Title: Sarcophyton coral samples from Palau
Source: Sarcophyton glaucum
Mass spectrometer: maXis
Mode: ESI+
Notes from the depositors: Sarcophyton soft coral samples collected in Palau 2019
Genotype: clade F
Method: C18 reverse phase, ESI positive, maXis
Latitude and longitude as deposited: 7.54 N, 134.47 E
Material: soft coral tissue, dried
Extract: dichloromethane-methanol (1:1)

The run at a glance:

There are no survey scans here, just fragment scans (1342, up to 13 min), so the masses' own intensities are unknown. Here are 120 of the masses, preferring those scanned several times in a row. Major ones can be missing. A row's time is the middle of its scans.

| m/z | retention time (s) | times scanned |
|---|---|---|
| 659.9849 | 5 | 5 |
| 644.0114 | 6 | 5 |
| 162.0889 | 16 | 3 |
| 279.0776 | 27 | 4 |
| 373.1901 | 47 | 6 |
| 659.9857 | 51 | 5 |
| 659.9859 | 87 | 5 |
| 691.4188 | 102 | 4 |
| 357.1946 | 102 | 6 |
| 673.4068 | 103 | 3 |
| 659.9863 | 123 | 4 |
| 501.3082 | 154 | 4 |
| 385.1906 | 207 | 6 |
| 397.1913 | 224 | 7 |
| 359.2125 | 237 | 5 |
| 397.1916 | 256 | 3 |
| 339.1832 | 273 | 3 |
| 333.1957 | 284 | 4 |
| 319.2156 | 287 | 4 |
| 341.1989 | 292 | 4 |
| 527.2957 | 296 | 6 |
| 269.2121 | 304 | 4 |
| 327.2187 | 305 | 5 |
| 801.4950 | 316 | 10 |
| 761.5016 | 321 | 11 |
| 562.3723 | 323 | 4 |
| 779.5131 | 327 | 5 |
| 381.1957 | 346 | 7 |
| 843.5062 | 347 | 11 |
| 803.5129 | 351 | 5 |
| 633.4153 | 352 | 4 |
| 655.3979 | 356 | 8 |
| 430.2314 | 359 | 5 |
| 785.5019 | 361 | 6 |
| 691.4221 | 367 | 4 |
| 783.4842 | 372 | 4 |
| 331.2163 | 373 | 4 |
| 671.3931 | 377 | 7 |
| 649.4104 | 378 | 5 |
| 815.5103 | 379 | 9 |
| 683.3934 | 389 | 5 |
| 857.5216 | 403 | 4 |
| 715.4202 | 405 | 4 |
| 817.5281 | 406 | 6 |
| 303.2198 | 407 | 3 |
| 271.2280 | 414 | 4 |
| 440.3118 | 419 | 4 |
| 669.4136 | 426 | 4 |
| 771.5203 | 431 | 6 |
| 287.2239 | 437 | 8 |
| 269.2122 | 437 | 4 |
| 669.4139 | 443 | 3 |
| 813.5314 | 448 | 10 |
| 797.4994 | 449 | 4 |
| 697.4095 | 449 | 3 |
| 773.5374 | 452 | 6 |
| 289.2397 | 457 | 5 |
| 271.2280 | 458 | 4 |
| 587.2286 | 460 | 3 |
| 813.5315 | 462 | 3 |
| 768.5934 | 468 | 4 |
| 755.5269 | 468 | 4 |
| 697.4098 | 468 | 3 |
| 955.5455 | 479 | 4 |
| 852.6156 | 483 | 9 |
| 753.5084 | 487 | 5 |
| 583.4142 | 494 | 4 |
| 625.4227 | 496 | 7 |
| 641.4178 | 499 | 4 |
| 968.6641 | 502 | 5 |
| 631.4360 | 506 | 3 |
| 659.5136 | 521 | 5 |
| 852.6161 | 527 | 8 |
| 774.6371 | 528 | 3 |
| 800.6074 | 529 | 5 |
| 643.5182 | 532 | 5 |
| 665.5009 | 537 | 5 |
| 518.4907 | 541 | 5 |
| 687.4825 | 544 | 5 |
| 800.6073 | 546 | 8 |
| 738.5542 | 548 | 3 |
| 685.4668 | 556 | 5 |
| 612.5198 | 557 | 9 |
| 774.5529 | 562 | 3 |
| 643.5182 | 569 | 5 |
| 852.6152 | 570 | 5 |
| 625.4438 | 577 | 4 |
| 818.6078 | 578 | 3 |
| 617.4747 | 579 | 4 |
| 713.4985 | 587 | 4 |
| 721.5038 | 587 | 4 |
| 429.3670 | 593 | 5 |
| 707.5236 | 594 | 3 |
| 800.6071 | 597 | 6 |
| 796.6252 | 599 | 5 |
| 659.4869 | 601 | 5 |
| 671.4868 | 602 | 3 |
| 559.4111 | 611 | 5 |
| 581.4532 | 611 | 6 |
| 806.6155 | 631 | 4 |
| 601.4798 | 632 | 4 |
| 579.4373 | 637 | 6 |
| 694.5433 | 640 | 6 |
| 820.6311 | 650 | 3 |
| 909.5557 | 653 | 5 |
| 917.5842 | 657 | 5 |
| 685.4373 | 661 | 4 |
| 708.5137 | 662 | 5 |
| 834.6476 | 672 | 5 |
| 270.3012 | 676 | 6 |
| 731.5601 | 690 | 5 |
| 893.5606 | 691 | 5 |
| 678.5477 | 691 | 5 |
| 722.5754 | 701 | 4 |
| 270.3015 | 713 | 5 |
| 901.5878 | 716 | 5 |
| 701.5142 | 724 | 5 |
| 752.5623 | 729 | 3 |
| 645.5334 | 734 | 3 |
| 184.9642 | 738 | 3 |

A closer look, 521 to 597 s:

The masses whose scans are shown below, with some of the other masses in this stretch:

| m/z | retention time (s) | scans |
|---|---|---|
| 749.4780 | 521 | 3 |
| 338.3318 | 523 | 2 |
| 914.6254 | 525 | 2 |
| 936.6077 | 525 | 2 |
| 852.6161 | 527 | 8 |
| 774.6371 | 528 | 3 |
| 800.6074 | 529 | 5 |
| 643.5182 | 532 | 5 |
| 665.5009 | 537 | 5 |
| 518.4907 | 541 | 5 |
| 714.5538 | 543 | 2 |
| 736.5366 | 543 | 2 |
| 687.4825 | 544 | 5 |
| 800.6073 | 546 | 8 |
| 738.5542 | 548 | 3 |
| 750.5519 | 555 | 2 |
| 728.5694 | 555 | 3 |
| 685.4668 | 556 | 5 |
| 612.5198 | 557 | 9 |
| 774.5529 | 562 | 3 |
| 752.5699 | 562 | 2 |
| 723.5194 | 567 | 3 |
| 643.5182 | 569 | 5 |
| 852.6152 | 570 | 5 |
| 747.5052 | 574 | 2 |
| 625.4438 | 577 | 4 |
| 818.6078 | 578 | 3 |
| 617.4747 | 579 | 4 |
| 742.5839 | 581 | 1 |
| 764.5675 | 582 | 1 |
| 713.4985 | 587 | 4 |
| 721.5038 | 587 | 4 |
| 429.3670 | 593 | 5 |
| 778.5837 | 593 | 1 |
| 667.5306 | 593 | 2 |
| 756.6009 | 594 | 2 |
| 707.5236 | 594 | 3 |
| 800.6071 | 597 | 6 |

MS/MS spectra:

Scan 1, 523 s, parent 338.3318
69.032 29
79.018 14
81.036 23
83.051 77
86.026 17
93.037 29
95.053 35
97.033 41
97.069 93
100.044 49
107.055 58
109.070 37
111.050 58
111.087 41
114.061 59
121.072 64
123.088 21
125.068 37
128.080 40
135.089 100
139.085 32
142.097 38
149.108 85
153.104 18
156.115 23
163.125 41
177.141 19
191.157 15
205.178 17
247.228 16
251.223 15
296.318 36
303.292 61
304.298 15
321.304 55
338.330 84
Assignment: Neutral losses: NH3 to 321.304. Small ions: 79.018 C5H3O+.

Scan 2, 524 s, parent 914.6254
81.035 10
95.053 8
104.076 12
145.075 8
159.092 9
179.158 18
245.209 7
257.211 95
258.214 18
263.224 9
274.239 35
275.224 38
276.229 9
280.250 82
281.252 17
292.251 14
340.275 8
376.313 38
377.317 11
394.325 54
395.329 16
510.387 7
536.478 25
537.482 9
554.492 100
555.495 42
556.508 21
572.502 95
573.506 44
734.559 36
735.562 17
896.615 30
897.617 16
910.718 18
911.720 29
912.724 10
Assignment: Neutral losses: H2O to 896.615, C6H12O6 to 734.559.

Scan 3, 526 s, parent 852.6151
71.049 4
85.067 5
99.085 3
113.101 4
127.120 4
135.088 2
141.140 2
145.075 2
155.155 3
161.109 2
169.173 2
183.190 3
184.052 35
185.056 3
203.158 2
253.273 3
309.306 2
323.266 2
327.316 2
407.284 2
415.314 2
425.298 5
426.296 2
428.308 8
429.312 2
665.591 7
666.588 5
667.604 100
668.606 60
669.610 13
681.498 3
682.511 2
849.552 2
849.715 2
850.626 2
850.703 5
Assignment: Best ion formula, uncertain: C48H87NO9P+. Confidence 0.52.
Peak assignments:
- 71.049 C4H7O+
- 667.604 C45H79O3+

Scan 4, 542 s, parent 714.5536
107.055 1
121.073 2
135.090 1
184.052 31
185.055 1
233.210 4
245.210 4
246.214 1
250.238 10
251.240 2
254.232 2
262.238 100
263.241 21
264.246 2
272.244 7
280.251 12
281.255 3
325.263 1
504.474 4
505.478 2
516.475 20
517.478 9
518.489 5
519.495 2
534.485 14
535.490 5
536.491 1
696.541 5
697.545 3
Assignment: Probably HexCer 34:2;O3, C40H75NO9, as [M+H]+. Confidence 0.76.
Peak assignments:
- 184.052 C12H8O2+•
- 262.238 C14H32NO3+
- 696.541 C40H74NO8+ (loss of H2O)

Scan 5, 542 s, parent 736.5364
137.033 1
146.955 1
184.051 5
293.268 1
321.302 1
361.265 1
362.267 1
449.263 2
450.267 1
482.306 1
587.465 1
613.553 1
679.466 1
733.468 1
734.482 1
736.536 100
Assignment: Comes out with scan 4, and the two masses fit one molecule, C40H75NO9, as [M+H]+ there and [M+Na]+ here. So this ion is probably C40H75NNaO9+.

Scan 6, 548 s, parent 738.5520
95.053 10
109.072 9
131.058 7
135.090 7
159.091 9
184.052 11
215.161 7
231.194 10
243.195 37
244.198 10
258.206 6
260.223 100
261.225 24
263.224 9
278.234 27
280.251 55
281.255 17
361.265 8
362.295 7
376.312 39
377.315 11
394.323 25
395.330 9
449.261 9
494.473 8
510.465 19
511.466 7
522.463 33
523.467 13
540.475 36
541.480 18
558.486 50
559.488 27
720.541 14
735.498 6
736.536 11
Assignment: Neutral losses: H2O to 720.541, C6H12O6 to 558.486. Small ions: 159.091 C10H11N2+.

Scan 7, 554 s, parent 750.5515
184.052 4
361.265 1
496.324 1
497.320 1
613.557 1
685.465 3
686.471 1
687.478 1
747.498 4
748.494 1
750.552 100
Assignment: Best ion formula, uncertain: C41H77NNaO9+. This ion alone may not settle the call.

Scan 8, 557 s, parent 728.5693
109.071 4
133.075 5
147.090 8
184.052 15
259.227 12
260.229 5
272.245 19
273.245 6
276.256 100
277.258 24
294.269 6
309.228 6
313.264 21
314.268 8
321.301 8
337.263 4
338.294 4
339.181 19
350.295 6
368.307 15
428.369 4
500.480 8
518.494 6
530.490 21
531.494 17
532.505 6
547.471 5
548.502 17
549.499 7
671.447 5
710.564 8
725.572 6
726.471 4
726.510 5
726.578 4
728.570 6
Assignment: Best ion formula, uncertain: C41H78NO9+.

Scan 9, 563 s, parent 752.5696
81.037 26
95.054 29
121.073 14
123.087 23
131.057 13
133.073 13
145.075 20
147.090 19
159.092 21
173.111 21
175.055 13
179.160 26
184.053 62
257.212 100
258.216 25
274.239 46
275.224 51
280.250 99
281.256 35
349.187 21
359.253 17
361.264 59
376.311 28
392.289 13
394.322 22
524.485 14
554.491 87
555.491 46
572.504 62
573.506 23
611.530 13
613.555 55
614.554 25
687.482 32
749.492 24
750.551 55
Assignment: Tentatively the lipid HexCer 37:4;O3 (C43H77NO9, [M+H]+).

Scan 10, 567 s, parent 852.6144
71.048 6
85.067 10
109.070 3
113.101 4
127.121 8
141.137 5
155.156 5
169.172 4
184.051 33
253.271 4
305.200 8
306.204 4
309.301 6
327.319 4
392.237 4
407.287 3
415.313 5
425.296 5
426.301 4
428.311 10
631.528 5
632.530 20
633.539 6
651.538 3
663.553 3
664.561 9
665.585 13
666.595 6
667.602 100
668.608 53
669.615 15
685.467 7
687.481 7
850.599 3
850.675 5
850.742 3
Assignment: Best ion formula, uncertain: C48H87NO9P+. Confidence 0.52.
Peak assignments:
- 392.237 C29H30N+
- 631.528 C40H71O5+
- 632.530 C40H73O3P+•
- 633.539 C40H74O3P+
- 666.595 C41H81NO3P+
- 667.602 C45H79O3+
- 668.608 C41H83NO3P+

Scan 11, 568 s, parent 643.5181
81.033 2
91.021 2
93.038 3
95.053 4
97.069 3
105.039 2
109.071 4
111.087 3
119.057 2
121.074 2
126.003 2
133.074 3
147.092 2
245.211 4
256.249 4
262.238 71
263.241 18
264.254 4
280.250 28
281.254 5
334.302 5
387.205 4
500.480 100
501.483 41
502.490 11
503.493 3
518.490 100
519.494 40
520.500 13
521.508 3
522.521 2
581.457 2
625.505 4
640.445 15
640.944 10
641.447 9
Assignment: Best ion formula, uncertain: C36H72N2O5P+. This ion alone may not settle the call.

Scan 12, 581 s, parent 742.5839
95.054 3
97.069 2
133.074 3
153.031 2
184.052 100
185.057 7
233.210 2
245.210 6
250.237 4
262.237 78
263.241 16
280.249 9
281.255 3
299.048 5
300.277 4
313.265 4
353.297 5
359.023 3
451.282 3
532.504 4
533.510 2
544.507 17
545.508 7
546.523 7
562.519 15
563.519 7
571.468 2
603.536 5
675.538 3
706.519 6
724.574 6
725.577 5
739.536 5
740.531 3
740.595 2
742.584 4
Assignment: Lipid HexCer 36:2;O3 (C42H79NO9, [M+H]+); chains and positions are not fixed. Confidence 0.95.
Peak assignments:
- 184.052 C12H8O2+•
- 245.210 C14H29O3+
- 262.237 C14H32NO3+
- 546.523 C36H68NO2+
- 562.519 C36H68NO3+
- 563.519 C40H67O+
- 603.536 C39H71O4+
- 724.574 C42H78NO8+ (loss of H2O)
- 742.584 precursor

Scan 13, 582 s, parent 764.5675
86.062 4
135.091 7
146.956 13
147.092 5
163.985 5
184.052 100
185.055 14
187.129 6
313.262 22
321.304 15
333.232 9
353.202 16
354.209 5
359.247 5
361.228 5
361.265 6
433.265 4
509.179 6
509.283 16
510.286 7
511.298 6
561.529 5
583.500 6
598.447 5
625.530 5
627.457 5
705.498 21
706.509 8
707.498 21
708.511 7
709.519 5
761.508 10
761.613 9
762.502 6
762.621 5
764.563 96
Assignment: Comes out with scan 12, and together they fit one molecule, C42H79NO9, as [M+H]+ there and [M+Na]+ here. That would make the ion C42H79NNaO9+.

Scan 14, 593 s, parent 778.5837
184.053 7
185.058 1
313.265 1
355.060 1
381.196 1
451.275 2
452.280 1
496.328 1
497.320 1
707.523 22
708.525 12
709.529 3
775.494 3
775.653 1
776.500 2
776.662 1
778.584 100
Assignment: Best ion formula, uncertain: C43H81NNaO9+. This ion alone may not settle the call. Confidence 0.69.
Peak assignments:
- 184.053 C12H8O2+•
- 778.584 precursor

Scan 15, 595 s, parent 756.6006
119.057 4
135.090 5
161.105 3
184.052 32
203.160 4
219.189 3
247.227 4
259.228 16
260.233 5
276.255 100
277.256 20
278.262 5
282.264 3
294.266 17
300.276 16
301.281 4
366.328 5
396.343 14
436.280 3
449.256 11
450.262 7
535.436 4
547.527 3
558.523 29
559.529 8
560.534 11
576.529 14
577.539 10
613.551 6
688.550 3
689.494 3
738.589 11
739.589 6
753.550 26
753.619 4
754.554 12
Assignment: Best ion formula, uncertain: C43H82NO9+. A better scan would help confirm this.

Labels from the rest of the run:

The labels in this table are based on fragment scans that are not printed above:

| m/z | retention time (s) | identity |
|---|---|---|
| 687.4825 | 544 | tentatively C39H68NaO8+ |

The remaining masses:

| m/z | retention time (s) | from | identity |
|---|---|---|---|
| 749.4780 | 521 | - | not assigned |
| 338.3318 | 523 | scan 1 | not assigned |
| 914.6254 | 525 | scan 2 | not assigned |
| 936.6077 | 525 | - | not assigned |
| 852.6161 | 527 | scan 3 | tentatively C48H87NO9P+ |
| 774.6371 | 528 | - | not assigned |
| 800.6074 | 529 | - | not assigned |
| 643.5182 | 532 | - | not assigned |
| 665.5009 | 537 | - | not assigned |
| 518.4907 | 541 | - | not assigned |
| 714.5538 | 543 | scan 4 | likely HexCer 34:2;O3, C40H75NO9 [M+H]+ |
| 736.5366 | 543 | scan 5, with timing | probably [M+Na]+ of the molecule that gives 714.5538 (likely HexCer 34:2;O3) |
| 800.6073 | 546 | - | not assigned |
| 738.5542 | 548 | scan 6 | not assigned |
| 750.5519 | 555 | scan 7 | tentatively C41H77NNaO9+ |
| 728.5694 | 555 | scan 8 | tentatively C41H78NO9+ |
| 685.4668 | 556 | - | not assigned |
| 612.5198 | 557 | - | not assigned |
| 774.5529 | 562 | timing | probably [M+Na]+ of the molecule that gives 752.5699 (tentatively HexCer 37:4;O3) |
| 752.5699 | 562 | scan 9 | tentatively HexCer 37:4;O3, C43H77NO9 [M+H]+ |
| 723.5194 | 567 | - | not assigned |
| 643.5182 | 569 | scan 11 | tentatively C36H72N2O5P+ |
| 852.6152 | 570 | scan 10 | tentatively C48H87NO9P+ |
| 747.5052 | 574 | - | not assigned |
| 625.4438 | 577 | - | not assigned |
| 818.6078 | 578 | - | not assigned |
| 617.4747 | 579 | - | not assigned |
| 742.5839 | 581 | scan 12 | HexCer 36:2;O3, C42H79NO9 [M+H]+ |
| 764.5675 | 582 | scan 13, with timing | probably [M+Na]+ of the molecule that gives 742.5839 (HexCer 36:2;O3) |
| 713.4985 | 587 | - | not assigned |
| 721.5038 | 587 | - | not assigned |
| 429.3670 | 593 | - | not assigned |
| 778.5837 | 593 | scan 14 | tentatively C43H81NNaO9+ |
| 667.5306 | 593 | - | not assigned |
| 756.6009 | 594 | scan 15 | tentatively C43H82NO9+ |
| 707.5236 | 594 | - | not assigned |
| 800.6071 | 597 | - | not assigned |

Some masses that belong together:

- At 543 s, 2 masses probably come from one molecule, likely HexCer 34:2;O3 (C40H75NO9): 714.5538 [M+H]+ and 736.5366 [M+Na]+.
- At 562 s, 2 masses probably come from one molecule, tentatively HexCer 37:4;O3 (C43H77NO9): 752.5699 [M+H]+ and 774.5529 [M+Na]+.
- At 581 s, 2 masses probably come from one molecule, HexCer 36:2;O3 (C42H79NO9): 742.5839 [M+H]+ and 764.5675 [M+Na]+.